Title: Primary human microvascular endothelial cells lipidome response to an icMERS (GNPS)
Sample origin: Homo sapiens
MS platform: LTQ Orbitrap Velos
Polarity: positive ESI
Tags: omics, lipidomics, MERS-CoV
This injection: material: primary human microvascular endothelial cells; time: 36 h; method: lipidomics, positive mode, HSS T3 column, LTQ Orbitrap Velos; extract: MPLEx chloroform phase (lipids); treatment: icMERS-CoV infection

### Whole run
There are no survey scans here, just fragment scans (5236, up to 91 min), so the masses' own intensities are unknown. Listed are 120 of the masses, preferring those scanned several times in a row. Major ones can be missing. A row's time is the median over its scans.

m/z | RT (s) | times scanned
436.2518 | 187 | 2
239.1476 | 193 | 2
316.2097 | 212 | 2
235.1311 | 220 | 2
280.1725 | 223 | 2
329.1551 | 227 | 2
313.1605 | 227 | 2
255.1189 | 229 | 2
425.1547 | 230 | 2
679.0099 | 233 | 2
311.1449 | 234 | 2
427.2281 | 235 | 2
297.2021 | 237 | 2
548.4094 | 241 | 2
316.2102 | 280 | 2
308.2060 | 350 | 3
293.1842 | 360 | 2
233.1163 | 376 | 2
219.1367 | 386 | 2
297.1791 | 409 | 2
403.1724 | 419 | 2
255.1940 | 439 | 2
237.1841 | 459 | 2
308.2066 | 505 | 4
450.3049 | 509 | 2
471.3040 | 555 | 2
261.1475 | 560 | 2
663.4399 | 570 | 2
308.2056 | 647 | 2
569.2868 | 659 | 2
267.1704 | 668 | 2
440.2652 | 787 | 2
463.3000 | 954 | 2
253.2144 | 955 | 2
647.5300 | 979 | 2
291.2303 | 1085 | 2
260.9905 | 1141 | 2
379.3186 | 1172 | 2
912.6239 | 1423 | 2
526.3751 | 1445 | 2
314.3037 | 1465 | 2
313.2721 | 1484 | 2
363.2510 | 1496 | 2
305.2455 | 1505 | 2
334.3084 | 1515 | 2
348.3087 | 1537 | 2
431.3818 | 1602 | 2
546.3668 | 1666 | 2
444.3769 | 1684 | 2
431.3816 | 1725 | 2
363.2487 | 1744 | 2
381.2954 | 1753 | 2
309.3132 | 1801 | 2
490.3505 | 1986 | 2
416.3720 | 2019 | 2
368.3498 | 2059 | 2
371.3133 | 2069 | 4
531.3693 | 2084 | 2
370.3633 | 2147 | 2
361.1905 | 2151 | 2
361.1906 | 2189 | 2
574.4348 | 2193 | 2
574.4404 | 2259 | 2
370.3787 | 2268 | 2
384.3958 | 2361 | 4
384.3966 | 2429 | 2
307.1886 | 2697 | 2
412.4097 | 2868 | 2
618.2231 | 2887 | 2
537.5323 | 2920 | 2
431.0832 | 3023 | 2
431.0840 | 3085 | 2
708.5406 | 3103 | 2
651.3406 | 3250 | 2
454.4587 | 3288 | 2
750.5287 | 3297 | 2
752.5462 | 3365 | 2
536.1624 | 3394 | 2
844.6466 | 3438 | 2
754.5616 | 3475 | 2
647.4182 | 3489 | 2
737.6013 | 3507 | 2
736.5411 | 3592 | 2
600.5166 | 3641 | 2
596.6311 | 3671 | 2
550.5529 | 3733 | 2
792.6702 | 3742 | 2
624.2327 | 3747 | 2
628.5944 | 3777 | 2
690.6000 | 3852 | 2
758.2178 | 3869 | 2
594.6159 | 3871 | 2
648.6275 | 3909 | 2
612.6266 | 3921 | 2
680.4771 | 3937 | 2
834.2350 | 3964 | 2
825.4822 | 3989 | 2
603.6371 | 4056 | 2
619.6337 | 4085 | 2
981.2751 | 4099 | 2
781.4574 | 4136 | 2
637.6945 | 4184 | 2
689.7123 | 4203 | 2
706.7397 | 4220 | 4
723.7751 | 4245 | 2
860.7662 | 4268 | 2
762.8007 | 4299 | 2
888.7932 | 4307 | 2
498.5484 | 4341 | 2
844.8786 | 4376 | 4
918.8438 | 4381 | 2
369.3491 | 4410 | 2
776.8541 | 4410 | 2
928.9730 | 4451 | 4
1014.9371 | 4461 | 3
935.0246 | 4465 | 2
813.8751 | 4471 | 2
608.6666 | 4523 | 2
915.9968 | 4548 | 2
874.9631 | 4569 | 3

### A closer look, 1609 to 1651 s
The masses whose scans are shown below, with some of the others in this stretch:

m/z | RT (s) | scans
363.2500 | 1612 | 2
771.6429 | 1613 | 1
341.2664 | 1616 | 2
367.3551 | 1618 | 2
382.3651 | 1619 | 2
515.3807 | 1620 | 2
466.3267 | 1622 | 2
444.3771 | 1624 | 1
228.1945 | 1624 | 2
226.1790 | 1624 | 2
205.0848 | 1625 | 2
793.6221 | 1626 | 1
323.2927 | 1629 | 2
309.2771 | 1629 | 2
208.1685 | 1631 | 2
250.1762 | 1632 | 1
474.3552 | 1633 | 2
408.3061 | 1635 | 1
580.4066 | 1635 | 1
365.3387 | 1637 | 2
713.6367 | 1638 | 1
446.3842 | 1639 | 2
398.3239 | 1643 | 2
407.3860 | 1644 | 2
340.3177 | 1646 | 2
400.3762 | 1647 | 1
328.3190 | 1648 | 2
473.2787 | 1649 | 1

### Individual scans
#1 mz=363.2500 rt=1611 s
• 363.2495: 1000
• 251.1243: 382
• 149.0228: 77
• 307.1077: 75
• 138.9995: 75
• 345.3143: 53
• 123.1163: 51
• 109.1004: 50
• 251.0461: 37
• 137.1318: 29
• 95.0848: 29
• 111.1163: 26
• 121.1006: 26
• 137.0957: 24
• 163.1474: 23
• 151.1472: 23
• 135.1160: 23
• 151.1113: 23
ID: Ion formula probably C20H36NaO4+. This spectrum alone may not be enough to confirm it.
Candidates for C20H36O4 [M+Na]+, with the chance of each:
- 12-acetyloxyoctadec-9-enoic acid, CCCCCCC(CC=CCCCCCCCC(=O)O)OC(C)=O: 0.06
- 8-acetyloxyoctadec-9-enoic acid, CCCCCCCCC=CC(CCCCCCC(=O)O)OC(C)=O: 0.04
- other: 0.90
Assigned peaks:
- 363.2495 C20H36NaO4+ (precursor)
- 251.1243 C12H20NaO4+
- 163.1474 C12H19+
- 151.1472 C11H19+
- 151.1113 C10H15O+
- 138.9995 C4H4NaO4+
- 137.1318 C10H17+
- 137.0957 C9H13O+
- 135.1160 C10H15+
- 123.1163 C9H15+
- 121.1006 C9H13+
- 111.1163 C8H15+
- 109.1004 C8H13+
- 95.0848 C7H11+

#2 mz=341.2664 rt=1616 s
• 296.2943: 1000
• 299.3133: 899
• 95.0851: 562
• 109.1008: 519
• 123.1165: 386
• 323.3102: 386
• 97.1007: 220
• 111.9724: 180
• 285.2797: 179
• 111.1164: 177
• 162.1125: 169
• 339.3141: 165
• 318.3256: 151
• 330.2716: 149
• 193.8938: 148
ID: Ion formula probably C20H37O4+. This ion alone may not settle the call.

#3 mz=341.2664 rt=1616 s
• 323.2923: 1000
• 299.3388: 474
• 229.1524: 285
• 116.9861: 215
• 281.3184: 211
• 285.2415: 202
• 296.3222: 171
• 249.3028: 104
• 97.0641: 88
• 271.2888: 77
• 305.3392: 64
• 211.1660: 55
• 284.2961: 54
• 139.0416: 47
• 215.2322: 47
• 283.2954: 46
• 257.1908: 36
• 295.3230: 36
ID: Ion formula probably C20H37O4+. This ion alone may not settle the call.

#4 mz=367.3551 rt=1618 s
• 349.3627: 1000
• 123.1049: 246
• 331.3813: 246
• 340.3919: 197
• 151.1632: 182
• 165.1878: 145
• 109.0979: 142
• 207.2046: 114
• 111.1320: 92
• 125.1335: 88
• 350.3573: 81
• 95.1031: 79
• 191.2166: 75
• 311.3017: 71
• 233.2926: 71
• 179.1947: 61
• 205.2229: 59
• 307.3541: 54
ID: Ion formula probably C24H47O2+. Much of the strong signal is not assigned to this ion.

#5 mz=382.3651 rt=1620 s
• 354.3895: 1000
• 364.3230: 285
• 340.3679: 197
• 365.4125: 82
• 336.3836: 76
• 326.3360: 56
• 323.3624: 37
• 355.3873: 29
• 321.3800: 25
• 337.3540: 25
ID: The ion is C24H48NO2+. A better scan would help confirm this.

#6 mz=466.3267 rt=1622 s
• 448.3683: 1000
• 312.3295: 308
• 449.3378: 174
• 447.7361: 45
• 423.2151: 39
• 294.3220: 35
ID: The ion is C23H49NO6P+. A better scan would help confirm this. Much of the strong signal is not assigned to this ion.

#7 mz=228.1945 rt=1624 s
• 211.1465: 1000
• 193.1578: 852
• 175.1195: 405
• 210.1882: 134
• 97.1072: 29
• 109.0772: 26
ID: The ion is C13H26NO2+. A better scan would help confirm this. Much of the strong signal is not assigned to this ion.

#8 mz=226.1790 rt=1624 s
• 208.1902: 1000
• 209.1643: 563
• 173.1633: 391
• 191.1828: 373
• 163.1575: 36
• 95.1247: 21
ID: Ion formula probably C13H24NO2+. A better scan would help confirm this. Much of the strong signal is not assigned to this ion.

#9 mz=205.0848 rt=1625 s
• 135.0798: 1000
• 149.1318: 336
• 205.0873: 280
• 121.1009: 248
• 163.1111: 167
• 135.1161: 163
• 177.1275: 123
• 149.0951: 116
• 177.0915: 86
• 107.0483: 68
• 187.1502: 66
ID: Ion formula probably C12H13O3+.
Assigned peaks:
- 205.0873 C12H13O3+ (precursor)
- 149.0951 C10H13O+ (loss of C2O2)
- 135.0798 C9H11O+ (loss of C3H2O2)
- 121.1009 C9H13+ (loss of C3O3)
- 107.0483 C7H7O+ (loss of C5H6O2)

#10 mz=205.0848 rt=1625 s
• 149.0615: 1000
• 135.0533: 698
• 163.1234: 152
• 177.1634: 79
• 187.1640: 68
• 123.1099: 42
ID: Ion formula probably C12H13O3+. A better scan would help confirm this. Much of the strong signal is not assigned to this ion.

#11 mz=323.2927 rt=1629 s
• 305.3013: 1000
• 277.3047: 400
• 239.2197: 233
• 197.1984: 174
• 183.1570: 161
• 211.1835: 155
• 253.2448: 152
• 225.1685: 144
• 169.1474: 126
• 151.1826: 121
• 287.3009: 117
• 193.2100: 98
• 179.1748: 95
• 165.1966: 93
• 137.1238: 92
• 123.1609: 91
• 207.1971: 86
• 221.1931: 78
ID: The ion is C21H39O2+. A better scan would help confirm this. Much of the strong signal is not assigned to this ion.

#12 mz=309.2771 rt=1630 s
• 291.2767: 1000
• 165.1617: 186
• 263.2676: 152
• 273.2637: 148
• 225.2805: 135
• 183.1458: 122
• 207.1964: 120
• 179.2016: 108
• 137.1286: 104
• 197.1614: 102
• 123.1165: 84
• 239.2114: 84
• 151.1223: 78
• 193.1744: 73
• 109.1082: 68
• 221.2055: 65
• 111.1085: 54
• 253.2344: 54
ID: The ion is C20H37O2+. A better scan would help confirm this. Much of the strong signal is not assigned to this ion.

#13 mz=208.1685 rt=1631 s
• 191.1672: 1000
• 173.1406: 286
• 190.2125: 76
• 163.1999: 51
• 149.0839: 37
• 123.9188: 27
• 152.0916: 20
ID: Ion formula probably C13H22NO+. This ion alone may not settle the call.

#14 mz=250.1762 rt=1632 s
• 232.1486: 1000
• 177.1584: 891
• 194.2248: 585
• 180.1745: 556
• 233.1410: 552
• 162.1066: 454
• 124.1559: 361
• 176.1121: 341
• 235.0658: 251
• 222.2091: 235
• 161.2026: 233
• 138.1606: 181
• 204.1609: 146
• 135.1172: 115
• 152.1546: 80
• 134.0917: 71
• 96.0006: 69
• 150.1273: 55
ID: Ion formula probably C13H25NNaO2+. This ion alone may not settle the call.

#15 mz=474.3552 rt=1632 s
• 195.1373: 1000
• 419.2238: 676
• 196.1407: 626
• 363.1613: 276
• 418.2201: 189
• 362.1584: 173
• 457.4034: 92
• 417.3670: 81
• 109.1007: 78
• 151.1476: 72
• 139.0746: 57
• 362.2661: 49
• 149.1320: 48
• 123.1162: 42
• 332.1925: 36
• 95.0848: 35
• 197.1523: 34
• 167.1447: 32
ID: Ion formula probably C29H48NO4+. Much of the strong signal is not assigned to this ion.

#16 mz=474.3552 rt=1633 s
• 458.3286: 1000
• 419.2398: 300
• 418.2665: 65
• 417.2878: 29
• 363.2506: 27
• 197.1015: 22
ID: Ion formula probably C29H48NO4+. A better scan would help confirm this.

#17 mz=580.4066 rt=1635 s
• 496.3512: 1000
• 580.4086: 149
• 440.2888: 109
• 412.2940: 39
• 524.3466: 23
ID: Ion formula probably C35H54N3O4+.
Assigned peaks:
- 580.4086 C35H54N3O4+ (precursor)
- 496.3512 C30H46N3O3+ (loss of C5H8O)
- 440.2888 C26H38N3O3+

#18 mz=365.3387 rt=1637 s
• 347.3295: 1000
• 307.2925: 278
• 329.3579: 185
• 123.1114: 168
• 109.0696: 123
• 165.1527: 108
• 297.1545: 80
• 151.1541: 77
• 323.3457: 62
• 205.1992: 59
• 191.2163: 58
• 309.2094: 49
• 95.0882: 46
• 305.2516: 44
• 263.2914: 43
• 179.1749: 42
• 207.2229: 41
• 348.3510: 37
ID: Ion C24H45O2+, likely [M+H]+ of C24H44O2; structure open.
Assigned peaks:
- 347.3295 C24H43O+ (loss of H2O)

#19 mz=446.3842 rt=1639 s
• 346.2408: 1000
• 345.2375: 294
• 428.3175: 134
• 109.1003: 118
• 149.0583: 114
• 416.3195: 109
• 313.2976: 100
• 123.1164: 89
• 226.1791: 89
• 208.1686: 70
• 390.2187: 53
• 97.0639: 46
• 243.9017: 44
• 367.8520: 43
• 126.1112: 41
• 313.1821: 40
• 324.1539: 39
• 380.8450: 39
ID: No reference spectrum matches. No formula scored well. Fragments with one fitting formula: 123.1164 C9H15+, 109.1003 C8H13+.

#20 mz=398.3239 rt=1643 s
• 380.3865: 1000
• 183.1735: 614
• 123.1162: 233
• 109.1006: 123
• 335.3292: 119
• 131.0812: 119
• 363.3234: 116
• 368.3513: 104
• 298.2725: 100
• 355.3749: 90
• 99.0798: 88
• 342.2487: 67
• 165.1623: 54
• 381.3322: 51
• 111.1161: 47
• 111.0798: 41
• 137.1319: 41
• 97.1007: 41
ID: Ion formula probably C23H44NO4+. A better scan would help confirm this.

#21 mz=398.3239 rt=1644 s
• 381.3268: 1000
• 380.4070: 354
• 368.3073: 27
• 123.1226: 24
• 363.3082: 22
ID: Ion formula probably C23H44NO4+. A better scan would help confirm this.

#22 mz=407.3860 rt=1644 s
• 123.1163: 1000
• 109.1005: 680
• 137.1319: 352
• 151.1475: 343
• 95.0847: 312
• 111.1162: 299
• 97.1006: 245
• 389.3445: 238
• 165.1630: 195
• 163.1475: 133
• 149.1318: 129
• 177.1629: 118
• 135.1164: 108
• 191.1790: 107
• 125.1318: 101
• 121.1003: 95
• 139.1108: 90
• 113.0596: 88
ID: Tentatively the lipid FA 27:2 (C27H50O2, [M+H]+).
Assigned peaks:
- 191.1790 C14H23+
- 177.1629 C13H21+
- 165.1630 C12H21+
- 163.1475 C12H19+
- 151.1475 C11H19+
- 149.1318 C11H17+
- 139.1108 C9H15O+
- 137.1319 C10H17+
- 135.1164 C10H15+
- 125.1318 C9H17+
- 123.1163 C9H15+
- 121.1003 C9H13+
- 113.0596 C6H9O2+
- 111.1162 C8H15+
- 109.1005 C8H13+
- 97.1006 C7H13+
- 95.0847 C7H11+

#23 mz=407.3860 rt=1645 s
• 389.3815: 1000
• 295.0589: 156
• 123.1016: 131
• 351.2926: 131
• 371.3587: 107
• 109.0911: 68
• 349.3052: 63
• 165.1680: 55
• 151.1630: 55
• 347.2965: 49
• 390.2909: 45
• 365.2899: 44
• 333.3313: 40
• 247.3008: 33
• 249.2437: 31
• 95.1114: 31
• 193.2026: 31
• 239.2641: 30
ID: Ion formula probably C27H51O2+.

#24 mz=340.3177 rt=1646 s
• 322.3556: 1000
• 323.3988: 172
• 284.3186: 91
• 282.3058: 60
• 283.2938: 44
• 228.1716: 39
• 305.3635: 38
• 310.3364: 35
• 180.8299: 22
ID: The ion is C21H42NO2+. A better scan would help confirm this.

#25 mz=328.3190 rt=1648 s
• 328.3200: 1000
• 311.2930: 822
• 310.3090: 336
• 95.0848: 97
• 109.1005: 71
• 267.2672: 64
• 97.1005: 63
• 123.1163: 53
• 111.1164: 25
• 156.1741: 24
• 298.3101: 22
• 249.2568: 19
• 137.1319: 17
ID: Likely NAE 18:0, CCCCCCCCCCCCCCCCCC(=O)NCCO or a close isomer (C20H41NO2, [M+H]+). Class: Organonitrogen compounds.
Assigned peaks:
- 328.3200 C20H42NO2+ (precursor)
- 311.2930 C20H39O2+ (loss of NH3)
- 310.3090 C20H40NO+ (loss of H2O)
- 267.2672 C18H35O+ (loss of C2H7NO)
- 123.1163 C9H15+
- 109.1005 C8H13+
- 97.1005 C7H13+
- 95.0848 C7H11+

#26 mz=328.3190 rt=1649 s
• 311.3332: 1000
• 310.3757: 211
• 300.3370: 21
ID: The ion is C20H42NO2+. Much of the strong signal is not assigned to this ion.

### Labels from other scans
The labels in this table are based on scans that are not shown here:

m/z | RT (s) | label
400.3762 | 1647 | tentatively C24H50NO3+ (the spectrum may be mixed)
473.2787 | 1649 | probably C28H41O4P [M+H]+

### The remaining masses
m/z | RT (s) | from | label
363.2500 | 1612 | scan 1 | tentatively C20H36NaO4+
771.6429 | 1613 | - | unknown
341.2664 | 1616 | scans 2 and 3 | tentatively C20H37O4+
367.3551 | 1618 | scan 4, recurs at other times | tentatively C24H47O2+ (the spectrum may be mixed) (perhaps background, or a peak's tail)
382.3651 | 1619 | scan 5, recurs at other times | probably C24H48NO2+ (perhaps background, or a peak's tail)
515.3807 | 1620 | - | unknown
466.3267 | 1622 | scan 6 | probably C23H49NO6P+ (the spectrum may be mixed)
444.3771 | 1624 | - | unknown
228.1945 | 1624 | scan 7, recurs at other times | probably C13H26NO2+ (the spectrum may be mixed) (perhaps background, or a peak's tail)
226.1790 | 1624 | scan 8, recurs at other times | tentatively C13H24NO2+ (the spectrum may be mixed) (perhaps background, or a peak's tail)
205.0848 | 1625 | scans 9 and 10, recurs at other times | tentatively C12H13O3+ (perhaps background, or a peak's tail)
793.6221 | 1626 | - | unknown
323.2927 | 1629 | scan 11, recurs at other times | probably C21H39O2+ (the spectrum may be mixed) (perhaps background, or a peak's tail)
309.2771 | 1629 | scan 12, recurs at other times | probably C20H37O2+ (the spectrum may be mixed) (perhaps background, or a peak's tail)
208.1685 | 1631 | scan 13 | tentatively C13H22NO+
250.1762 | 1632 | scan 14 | tentatively C13H25NNaO2+
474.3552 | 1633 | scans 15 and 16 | tentatively C29H48NO4+ (the spectrum may be mixed)
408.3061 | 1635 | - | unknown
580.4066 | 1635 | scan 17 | tentatively C35H54N3O4+
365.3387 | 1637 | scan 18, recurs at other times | probably C24H44O2 [M+H]+ (perhaps background, or a peak's tail)
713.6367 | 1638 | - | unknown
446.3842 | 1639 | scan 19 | unknown
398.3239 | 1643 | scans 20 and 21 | tentatively C23H44NO4+
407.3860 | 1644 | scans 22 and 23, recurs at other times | tentatively FA 27:2, C27H50O2 [M+H]+ (perhaps background, or a peak's tail)
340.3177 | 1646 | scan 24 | probably C21H42NO2+
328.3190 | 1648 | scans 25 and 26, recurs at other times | likely NAE 18:0 or an isomer, C20H41NO2 [M+H]+ (perhaps background, or a peak's tail)